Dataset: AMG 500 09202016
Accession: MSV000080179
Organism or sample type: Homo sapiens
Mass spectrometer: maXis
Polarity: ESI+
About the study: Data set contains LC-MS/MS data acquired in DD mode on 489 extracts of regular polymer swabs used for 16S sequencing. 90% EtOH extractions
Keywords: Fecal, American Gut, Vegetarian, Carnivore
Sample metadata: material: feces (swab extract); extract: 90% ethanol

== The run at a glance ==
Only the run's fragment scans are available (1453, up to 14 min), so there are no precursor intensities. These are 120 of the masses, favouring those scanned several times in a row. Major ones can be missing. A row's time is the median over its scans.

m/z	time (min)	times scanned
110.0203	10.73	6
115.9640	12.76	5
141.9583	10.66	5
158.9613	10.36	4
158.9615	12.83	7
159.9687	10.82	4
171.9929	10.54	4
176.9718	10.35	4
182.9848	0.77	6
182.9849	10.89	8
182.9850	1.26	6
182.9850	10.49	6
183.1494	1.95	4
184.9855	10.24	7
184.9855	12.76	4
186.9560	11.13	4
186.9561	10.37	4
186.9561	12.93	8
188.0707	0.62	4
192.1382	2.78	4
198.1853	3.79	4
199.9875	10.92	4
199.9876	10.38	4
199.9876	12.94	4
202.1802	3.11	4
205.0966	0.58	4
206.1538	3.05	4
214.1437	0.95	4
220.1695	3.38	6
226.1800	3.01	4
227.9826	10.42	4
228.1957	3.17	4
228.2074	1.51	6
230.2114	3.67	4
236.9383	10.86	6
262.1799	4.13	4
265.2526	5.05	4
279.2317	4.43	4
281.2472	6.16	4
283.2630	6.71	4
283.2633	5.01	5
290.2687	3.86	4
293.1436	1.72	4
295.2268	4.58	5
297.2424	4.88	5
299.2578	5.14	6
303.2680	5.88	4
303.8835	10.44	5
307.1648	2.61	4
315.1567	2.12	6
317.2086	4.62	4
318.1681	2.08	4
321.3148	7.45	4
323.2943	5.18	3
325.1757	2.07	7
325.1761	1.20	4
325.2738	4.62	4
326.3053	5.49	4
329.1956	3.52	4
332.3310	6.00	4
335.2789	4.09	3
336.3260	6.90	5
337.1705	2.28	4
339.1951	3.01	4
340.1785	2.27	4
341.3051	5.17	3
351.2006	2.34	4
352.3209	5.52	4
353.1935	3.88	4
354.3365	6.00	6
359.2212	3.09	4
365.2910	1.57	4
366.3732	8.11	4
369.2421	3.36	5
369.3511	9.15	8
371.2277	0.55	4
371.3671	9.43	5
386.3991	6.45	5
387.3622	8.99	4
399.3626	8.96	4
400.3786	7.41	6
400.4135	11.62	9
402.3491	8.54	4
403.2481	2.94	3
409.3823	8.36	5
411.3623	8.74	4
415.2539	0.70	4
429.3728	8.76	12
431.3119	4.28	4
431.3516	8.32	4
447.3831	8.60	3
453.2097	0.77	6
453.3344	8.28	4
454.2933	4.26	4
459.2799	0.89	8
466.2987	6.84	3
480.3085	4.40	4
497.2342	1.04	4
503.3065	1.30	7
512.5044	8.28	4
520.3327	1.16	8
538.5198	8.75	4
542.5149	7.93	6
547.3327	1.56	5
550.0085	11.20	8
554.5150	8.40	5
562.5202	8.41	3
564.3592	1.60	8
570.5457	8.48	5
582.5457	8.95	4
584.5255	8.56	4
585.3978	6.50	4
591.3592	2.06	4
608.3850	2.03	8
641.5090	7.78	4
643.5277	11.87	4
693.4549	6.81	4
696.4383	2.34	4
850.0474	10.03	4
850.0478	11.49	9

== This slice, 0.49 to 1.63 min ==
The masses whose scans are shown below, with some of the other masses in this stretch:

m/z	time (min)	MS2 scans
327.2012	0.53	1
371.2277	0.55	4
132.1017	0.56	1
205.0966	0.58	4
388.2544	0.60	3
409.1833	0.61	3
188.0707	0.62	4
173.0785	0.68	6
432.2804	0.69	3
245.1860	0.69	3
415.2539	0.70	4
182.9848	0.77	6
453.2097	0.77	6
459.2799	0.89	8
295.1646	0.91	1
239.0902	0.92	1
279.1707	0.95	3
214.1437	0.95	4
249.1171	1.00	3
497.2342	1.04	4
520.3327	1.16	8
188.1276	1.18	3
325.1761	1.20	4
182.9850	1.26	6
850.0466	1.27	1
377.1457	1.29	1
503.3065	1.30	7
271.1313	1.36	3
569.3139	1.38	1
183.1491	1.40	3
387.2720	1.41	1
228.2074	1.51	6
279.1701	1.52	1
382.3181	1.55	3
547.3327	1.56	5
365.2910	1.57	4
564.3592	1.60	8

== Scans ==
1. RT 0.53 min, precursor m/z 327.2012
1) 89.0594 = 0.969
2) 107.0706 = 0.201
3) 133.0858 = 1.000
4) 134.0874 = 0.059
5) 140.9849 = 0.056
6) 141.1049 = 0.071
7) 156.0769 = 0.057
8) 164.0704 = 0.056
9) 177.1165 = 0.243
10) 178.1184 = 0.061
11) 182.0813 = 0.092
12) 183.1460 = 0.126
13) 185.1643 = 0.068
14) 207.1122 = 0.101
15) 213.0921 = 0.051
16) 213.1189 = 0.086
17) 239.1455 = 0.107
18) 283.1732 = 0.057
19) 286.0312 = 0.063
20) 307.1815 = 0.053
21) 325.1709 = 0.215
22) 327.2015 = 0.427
C14H30O8, seen as [M+H]+; assigned to heptaethylene glycol, OCCOCCOCCOCCOCCOCCOCCO. Estimated probability 1.00. Class: Organooxygen compounds.
Assigned peaks: 89.0594 C4H9O2+ from *CCOCCO; 107.0706 C4H11O3+ from *OCCOCCO; 133.0858 C6H13O3+ from *CCOCCOCCO; 327.2015 precursor
Ranked candidates for C14H30O8 [M+H]+: heptaethylene glycol, OCCOCCOCCOCCOCCOCCOCCO: 100%; not listed: 0%

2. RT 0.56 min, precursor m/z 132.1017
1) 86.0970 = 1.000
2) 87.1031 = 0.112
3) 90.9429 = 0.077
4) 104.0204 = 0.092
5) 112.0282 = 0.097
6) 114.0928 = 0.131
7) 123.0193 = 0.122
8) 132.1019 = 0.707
C6H14NO2+; most likely C6H13NO2 as [M+H]+. No structure assigned. This scan alone may not settle the call. Estimated probability 0.84.
Assigned peaks: 86.0970 C5H12N+ (loss of CH2O2); 132.1019 precursor
Ranked candidates for C6H13NO2 [M+H]+: Isoleucine, CCC(C)C(N)C(=O)O: 27%; not listed: 73%

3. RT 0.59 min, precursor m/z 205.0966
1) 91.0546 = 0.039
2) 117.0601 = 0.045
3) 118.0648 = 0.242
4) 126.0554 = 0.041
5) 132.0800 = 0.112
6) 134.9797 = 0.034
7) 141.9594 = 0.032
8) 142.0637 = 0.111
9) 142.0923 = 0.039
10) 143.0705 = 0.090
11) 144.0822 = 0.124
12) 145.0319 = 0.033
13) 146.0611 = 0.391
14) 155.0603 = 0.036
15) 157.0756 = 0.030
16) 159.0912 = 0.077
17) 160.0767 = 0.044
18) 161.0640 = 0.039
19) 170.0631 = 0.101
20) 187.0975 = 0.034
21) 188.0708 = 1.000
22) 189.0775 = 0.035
Likely Tryptophan, NC(Cc1c[nH]c2ccccc12)C(=O)O (C11H12N2O2, [M+H]+). This scan alone may not settle the call. Estimated probability 0.79.
Assigned peaks: 118.0648 C8H8N+ from *c1c[nH]c2ccccc12; 126.0554 C6H8NO2+ (loss of C5H5N); 132.0800 C9H10N+ from *Cc1c[nH]c2ccccc12; 159.0912 C10H11N2+ tryptophan immonium; 160.0767 C10H10NO+ (loss of CH3NO); 188.0708 C11H10NO2+ (loss of NH3)
Ranked candidates for C11H12N2O2 [M+H]+: Tryptophan, NC(Cc1c[nH]c2ccccc12)C(=O)O: 79%; not listed: 21%

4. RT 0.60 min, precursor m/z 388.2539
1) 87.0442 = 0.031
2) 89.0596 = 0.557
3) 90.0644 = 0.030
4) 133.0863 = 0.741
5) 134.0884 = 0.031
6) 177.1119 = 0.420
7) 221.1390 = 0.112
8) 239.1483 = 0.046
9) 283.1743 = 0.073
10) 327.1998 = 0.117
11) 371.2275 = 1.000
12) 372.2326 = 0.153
C16H34O9, seen as [M+NH4]+; assigned to Octaethylene glycol, OCCOCCOCCOCCOCCOCCOCCOCCO. Estimated probability 0.90. Class: Organooxygen compounds.
Assigned peaks: 89.0596 C4H9O2+ from *CCOCCO; 133.0863 C6H13O3+ from *CCOCCOCCO; 177.1119 C8H17O4+ from *CCOCCOCCOCCO; 239.1483 C10H23O6+ from *OCCOCCOCCOCCOCCO; 283.1743 C12H27O7+ from *OCCOCCOCCOCCOCCOCCO; 371.2275 C16H35O9+ (loss of NH3)
Ranked candidates for C16H34O9 [M+NH4]+: Octaethylene glycol, OCCOCCOCCOCCOCCOCCOCCOCCO: 90%; not listed: 10%

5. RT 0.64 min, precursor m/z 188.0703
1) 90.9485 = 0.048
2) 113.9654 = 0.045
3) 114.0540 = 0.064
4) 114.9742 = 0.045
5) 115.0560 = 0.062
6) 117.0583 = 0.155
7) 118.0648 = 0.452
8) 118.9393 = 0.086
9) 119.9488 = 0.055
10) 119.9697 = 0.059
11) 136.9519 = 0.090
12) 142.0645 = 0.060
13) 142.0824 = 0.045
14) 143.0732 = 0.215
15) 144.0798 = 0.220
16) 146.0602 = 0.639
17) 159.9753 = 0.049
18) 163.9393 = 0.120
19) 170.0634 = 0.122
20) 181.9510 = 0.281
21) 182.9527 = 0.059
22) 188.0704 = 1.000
Appears at about the same time as scan 3, and together they fit one molecule, C11H12N2O2, as [M+H]+ there and [M+H-NH3]+ here. The ion is then C11H10NO2+.
Assigned peaks: 117.0583 C8H7N+•; 118.0648 C8H8N+ (loss of C3H2O2); 142.0645 C10H8N+ (loss of CH2O2); 143.0732 C10H9N+•; 144.0798 C10H10N+ (loss of CO2); 146.0602 C9H8NO+ (loss of C2H2O); 188.0704 precursor

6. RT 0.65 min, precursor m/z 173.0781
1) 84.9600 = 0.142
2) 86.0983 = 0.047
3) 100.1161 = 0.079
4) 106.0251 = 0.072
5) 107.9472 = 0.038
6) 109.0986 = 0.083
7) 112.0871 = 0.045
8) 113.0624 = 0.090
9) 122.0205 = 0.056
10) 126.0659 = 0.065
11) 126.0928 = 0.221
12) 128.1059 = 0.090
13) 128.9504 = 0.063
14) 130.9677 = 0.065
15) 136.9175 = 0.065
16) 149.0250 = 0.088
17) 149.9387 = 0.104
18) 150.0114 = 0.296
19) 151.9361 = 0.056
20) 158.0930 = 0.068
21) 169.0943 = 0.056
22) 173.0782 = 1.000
Fragments with one fitting formula: 126.0659 C5H8N3O+, 112.0871 C5H10N3+. No formula scored well. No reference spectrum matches.

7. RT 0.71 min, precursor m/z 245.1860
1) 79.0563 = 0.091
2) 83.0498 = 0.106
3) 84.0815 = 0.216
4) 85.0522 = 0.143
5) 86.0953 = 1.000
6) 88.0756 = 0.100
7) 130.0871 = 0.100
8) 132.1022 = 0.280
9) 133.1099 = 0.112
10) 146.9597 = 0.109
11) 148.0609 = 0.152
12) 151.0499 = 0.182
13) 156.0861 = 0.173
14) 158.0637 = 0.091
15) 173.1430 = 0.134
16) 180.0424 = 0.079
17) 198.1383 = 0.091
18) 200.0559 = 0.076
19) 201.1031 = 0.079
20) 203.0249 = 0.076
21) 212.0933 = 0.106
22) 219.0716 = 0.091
C12H25N2O3+; most likely C12H24N2O3 as [M+H]+. No structure assigned.

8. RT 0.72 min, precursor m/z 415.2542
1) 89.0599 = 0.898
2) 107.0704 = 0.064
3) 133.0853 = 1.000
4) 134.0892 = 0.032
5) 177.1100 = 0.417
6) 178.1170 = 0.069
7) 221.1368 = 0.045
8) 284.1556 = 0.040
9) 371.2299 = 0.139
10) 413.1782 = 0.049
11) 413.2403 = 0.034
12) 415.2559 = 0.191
Likely Nonaethylene glycol, OCCOCCOCCOCCOCCOCCOCCOCCOCCO (C18H38O10, [M+H]+). Estimated probability 0.90. Class: Organooxygen compounds. This scan alone may not settle the call.
Assigned peaks: 89.0599 C4H9O2+ from *CCOCCO; 107.0704 C4H11O3+ from *OCCOCCO; 133.0853 C6H13O3+ from *CCOCCOCCO; 415.2559 precursor
Ranked candidates for C18H38O10 [M+H]+: Nonaethylene glycol, OCCOCCOCCOCCOCCOCCOCCOCCOCCO: 90%; not listed: 10%

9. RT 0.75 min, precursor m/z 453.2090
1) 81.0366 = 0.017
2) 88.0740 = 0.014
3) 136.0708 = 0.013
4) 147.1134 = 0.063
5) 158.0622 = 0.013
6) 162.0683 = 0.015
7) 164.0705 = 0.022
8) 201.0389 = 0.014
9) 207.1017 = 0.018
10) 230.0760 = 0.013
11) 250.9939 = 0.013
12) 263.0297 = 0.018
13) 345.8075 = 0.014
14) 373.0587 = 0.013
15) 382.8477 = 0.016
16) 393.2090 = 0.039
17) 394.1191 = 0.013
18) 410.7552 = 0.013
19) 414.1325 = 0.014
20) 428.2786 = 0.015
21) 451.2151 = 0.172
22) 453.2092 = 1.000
Appears at about the same time as scan 8, and the two masses fit one molecule, C18H38O10, as [M+H]+ there and [M+K]+ here. Going by this scan only: Ion formula probably C24H31F2O6+. This scan alone may not settle the call.

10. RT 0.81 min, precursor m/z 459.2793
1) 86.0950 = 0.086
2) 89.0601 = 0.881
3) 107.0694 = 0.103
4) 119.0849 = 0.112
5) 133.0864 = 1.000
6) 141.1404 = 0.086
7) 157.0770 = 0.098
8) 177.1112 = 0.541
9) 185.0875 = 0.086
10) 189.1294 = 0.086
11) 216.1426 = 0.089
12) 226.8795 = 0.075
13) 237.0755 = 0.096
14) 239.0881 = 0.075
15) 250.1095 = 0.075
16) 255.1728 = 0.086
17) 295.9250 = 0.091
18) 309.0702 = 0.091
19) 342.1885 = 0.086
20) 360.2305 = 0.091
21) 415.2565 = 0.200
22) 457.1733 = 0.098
Likely decaethylene glycol, OCCOCCOCCOCCOCCOCCOCCOCCOCCOCCO (C20H42O11, [M+H]+). Estimated probability 0.82. Class: Organooxygen compounds.
Assigned peaks: 89.0601 C4H9O2+ from *CCOCCO; 107.0694 C4H11O3+ from *OCCOCCO; 119.0849 C9H11+; 133.0864 C6H13O3+ from *CCOCCOCCO; 177.1112 C8H17O4+ from *CCOCCOCCOCCO; 237.0755 C12H13O5+
Ranked candidates for C20H42O11 [M+H]+: decaethylene glycol, OCCOCCOCCOCCOCCOCCOCCOCCOCCOCCO: 82%; not listed: 18%

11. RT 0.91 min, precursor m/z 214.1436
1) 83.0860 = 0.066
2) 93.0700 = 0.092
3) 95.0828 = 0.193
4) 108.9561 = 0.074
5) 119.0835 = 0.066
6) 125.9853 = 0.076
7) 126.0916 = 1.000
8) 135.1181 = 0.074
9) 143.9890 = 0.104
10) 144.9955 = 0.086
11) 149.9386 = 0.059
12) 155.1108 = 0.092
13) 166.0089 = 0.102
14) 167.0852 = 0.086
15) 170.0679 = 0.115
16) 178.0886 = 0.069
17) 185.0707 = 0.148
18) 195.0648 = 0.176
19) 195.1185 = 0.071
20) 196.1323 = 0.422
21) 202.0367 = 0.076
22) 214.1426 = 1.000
Composition C11H20NO3+; not identified further. Estimated probability 0.98.
Assigned peaks: 83.0860 C6H11+ (loss of C5H9NO3); 93.0700 C7H9+ (loss of C4H11NO3); 126.0916 C7H12NO+ (loss of C4H8O2); 196.1323 C11H18NO2+ (loss of H2O); 214.1426 precursor

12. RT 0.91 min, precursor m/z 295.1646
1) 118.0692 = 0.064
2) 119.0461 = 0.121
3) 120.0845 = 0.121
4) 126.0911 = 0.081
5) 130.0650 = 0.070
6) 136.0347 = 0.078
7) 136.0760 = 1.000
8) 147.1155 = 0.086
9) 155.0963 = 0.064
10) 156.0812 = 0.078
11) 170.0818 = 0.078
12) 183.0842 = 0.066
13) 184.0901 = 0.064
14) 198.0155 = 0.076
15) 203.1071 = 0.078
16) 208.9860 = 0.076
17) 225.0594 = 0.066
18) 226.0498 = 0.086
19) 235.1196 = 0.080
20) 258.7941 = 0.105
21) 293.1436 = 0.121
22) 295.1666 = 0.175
C15H23N2O4+; most likely C15H22N2O4 as [M+H]+. No structure assigned. Estimated probability 0.81.
Assigned peaks: 119.0461 C3H7N2O3+ (loss of C12H16O); 126.0911 C7H12NO+ (loss of C8H11NO3); 130.0650 C9H8N+ (loss of C6H15NO4); 136.0760 C8H10NO+ (loss of C7H13NO3); 156.0812 C11H10N+; 170.0818 C8H12NO3+ (loss of C7H11NO); 203.1071 C13H15O2+ (loss of C2H8N2O2); 295.1666 precursor

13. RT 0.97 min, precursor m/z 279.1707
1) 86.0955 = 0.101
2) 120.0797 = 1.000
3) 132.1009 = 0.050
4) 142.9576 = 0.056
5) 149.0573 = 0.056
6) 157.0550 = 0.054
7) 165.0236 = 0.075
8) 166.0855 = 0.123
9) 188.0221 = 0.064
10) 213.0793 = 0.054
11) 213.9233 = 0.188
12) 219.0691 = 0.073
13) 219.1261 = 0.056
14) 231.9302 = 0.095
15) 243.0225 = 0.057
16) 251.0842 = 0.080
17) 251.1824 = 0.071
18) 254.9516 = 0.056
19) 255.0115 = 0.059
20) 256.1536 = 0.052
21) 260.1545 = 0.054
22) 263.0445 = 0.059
C15H23N2O3+; most likely C15H22N2O3 as [M+H]+. No structure assigned.

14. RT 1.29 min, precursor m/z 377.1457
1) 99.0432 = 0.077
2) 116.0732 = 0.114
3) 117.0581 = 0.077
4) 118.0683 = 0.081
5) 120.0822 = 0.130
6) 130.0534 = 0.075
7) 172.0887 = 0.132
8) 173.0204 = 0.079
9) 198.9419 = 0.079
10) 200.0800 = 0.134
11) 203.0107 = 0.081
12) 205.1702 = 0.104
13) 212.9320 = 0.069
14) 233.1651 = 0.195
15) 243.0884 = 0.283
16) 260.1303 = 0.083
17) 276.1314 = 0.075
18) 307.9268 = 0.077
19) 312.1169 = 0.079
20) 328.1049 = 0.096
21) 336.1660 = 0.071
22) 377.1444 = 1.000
Tentatively Riboflavin, Cc1cc2nc3c(=O)[nH]c(=O)nc-3n(CC(O)C(O)C(O)CO)c2cc1C (C17H20N4O6, [M+H]+).

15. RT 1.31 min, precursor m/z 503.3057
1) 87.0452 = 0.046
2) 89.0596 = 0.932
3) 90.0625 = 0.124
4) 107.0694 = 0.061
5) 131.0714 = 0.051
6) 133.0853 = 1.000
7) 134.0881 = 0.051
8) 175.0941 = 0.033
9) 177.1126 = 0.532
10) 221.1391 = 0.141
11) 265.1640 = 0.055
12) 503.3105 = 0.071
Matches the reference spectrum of undecaethylene glycol. Formula C22H46O12, ion [M+H]+, structure C(CO)OCCOCCOCCOCCOCCOCCOCCOCCOCCOCCO.
Assigned peaks: 89.0596 C4H9O2+ from *CCOCCO; 107.0694 C4H11O3+ from *OCCOCCO; 133.0853 C6H13O3+ from *CCOCCOCCO; 177.1126 C8H17O4+ from *CCOCCOCCOCCO; 221.1391 C10H21O5+ from *CCOCCOCCOCCOCCO; 265.1640 C12H25O6+ from *CCOCCOCCOCCOCCOCCO; 503.3105 precursor

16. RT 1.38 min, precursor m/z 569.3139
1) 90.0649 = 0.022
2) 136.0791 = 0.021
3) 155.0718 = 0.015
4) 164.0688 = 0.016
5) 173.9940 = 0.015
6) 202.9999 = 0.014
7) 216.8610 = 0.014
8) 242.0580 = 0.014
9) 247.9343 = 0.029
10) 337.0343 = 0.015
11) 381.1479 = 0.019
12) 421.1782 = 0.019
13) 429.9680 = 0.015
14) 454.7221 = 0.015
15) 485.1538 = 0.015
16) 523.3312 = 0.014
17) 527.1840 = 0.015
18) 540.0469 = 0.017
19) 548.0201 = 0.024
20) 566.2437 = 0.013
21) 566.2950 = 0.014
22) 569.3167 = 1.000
Composition C24H50NaO13+; not identified further. This ion alone may not settle the call.

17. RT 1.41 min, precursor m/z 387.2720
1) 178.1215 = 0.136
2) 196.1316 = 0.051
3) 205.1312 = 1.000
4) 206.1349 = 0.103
Composition C20H36N4NaO2+; not identified further. Estimated probability 0.98.
Assigned peaks: 178.1215 C9H14N4+•; 205.1312 C10H18N2NaO+ (loss of C10H18N2O)

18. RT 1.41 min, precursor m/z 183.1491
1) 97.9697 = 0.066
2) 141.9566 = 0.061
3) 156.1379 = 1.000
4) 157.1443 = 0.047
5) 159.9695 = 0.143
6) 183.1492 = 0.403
C10H19N2O+; most likely C10H18N2O as [M+H]+. No structure assigned. Estimated probability 0.92.
Assigned peaks: 156.1379 C9H18NO+ (loss of HCN); 183.1492 precursor

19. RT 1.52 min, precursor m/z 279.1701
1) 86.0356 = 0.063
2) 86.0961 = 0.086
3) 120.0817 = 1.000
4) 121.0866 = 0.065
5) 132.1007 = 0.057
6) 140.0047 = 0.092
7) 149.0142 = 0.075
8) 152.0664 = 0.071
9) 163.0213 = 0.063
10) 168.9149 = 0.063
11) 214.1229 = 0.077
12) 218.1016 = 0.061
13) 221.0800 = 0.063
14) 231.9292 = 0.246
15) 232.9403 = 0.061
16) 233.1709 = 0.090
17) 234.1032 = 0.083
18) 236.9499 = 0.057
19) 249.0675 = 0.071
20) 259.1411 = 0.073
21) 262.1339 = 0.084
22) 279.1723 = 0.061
[M+H]+ of C15H22N2O3; a weak lead is Phenylalanylisoleucine, CCC(C)C(NC(=O)C(N)Cc1ccccc1)C(=O)O or something close to it. Estimated probability 0.58. Class: Carboxylic acids and derivatives.
Assigned peaks: 86.0961 C5H12N+ (loss of C10H11NO3); 120.0817 C8H10N+ (loss of C7H13NO3); 214.1229 C14H16NO+; 279.1723 precursor
Ranked candidates for C15H22N2O3 [M+H]+: Phenylalanylisoleucine, CCC(C)C(NC(=O)C(N)Cc1ccccc1)C(=O)O: 14%; H-Phe-Leu-OH, CC(C)CC(NC(=O)C(N)Cc1ccccc1)C(=O)O: 4%; not listed: 82%

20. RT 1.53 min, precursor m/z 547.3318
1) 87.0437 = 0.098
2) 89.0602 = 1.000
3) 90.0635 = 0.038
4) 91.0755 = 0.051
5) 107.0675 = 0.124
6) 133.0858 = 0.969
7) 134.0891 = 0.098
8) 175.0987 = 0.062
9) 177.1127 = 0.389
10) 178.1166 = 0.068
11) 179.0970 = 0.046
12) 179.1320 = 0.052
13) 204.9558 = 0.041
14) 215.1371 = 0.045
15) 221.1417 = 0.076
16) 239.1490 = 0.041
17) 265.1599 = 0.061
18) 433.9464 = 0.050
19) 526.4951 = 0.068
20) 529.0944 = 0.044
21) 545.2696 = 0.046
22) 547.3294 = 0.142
Likely dodecaethylene glycol, OCCOCCOCCOCCOCCOCCOCCOCCOCCOCCOCCOCCO (C24H50O13, [M+H]+). Estimated probability 0.78. Class: Organooxygen compounds.
Assigned peaks: 87.0437 C4H7O2+; 89.0602 C4H9O2+ from *CCOCCO; 91.0755 C4H11O2+ from *CCOCCO; 133.0858 C6H13O3+ from *CCOCCOCCO; 177.1127 C8H17O4+ from *CCOCCOCCOCCO; 239.1490 C10H23O6+ from *OCCOCCOCCOCCOCCO; 547.3294 precursor
Ranked candidates for C24H50O13 [M+H]+: dodecaethylene glycol, OCCOCCOCCOCCOCCOCCOCCOCCOCCOCCOCCOCCO: 78%; not listed: 22%

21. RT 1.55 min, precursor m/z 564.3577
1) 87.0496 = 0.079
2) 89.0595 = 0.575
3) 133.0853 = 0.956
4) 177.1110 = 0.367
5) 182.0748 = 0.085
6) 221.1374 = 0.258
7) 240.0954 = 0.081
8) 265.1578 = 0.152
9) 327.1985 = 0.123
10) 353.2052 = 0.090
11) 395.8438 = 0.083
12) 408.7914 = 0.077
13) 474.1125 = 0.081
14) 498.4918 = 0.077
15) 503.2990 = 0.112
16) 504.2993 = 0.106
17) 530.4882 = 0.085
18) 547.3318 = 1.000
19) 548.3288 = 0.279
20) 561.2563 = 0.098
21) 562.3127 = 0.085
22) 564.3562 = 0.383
Elutes with scan 20, and together they fit one molecule, C24H50O13, as [M+H]+ there and [M+NH4]+ here. The ion is then C24H54NO13+.
Assigned peaks: 89.0595 C4H9O2+; 133.0853 C6H13O3+; 221.1374 C10H21O5+; 265.1578 C19H21O+; 504.2993 C21H46NO12+ (loss of C3H8O); 547.3318 C24H51O13+ (loss of NH3); 548.3288 C23H50NO13+ (loss of CH4); 564.3562 precursor

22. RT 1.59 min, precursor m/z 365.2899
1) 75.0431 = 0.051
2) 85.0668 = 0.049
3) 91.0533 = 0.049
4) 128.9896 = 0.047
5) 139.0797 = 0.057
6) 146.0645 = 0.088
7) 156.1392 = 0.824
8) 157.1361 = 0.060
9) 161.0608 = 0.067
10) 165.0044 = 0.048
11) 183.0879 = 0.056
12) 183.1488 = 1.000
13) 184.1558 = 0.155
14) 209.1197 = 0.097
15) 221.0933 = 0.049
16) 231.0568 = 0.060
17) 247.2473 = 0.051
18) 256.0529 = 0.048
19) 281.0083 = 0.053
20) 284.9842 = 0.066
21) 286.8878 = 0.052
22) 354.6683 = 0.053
Ion formula probably C20H37N4O2+. This scan alone may not settle the call. Estimated probability 0.80.
Assigned peaks: 91.0533 C7H7+; 156.1392 C9H18NO+; 183.0879 C7H11N4O2+ (loss of C13H26); 183.1488 C10H19N2O+ (loss of C10H18N2O)

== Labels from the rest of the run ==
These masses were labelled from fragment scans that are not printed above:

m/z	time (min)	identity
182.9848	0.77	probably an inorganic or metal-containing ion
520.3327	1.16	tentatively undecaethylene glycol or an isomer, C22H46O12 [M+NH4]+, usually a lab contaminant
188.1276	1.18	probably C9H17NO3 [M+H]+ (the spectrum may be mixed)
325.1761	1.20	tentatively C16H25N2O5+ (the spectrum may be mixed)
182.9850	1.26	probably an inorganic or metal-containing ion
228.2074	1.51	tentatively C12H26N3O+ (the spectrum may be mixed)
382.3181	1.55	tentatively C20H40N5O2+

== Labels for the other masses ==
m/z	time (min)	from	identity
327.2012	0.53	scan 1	heptaethylene glycol, C14H30O8 [M+H]+, usually a lab contaminant
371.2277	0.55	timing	probably [M+H]+ of the molecule that gives 388.2544 (Octaethylene glycol), usually a lab contaminant
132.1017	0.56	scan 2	probably C6H13NO2 [M+H]+
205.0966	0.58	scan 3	likely Tryptophan, C11H12N2O2 [M+H]+
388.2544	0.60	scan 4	Octaethylene glycol, C16H34O9 [M+NH4]+, usually a lab contaminant
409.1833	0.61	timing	probably [M+K]+ of the molecule that gives 388.2544 (Octaethylene glycol), usually a lab contaminant
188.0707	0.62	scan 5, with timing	probably [M+H-NH3]+ of the molecule that gives 205.0966 (likely Tryptophan)
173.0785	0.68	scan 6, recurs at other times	unknown (perhaps background, or a peak's tail)
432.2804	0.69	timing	probably [M+NH4]+ of the molecule that gives 415.2539 (likely Nonaethylene glycol), usually a lab contaminant
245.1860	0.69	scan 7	probably C12H24N2O3 [M+H]+
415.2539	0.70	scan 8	likely Nonaethylene glycol, C18H38O10 [M+H]+, usually a lab contaminant
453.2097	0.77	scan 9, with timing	tentatively C24H31F2O6+, though it may just be [M+K]+ of the molecule that gives 415.2539 (likely Nonaethylene glycol), usually a lab contaminant
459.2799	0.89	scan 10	likely decaethylene glycol, C20H42O11 [M+H]+, usually a lab contaminant
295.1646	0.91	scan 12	probably C15H22N2O4 [M+H]+
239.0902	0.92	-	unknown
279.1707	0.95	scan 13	probably C15H22N2O3 [M+H]+
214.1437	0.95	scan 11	C11H20NO3+
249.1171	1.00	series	probably a PEG-type polymer or detergent, in a series with steps of C2H4O
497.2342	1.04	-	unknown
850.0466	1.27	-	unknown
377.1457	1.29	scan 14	tentatively Riboflavin, C17H20N4O6 [M+H]+
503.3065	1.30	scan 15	putatively undecaethylene glycol, C22H46O12 [M+H]+, usually a lab contaminant
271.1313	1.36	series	probably a PEG-type polymer or detergent, in a series with steps of C2H4O
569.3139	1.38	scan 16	probably C24H50NaO13+
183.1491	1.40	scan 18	probably C10H18N2O [M+H]+
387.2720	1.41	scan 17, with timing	probably [2M+Na]+ of the molecule that gives 183.1491 (C10H18N2O)
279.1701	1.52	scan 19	tentatively Phenylalanylisoleucine or an isomer, C15H22N2O3 [M+H]+
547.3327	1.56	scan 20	likely dodecaethylene glycol, C24H50O13 [M+H]+, usually a lab contaminant
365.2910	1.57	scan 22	tentatively C20H37N4O2+
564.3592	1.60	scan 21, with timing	probably [M+NH4]+ of the molecule that gives 547.3327 (likely dodecaethylene glycol), usually a lab contaminant

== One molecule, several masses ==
- At 0.58 min, 2 masses probably come from one molecule, likely Tryptophan (C11H12N2O2): 205.0966 [M+H]+ and 188.0707 [M+H-NH3]+.
- At 0.60 min, 3 masses probably come from one molecule, Octaethylene glycol (C16H34O9), usually a lab contaminant: 388.2544 [M+NH4]+, 371.2277 [M+H]+ and 409.1833 [M+K]+.
- At 0.70 min, 2 masses probably come from one molecule, likely Nonaethylene glycol (C18H38O10), usually a lab contaminant: 415.2539 [M+H]+ and 432.2804 [M+NH4]+.
- At 1.40 min, 2 masses probably come from one molecule, C10H18N2O: 183.1491 [M+H]+ and 387.2720 [2M+Na]+.
- At 1.56 min, 2 masses probably come from one molecule, likely dodecaethylene glycol (C24H50O13), usually a lab contaminant: 547.3327 [M+H]+ and 564.3592 [M+NH4]+.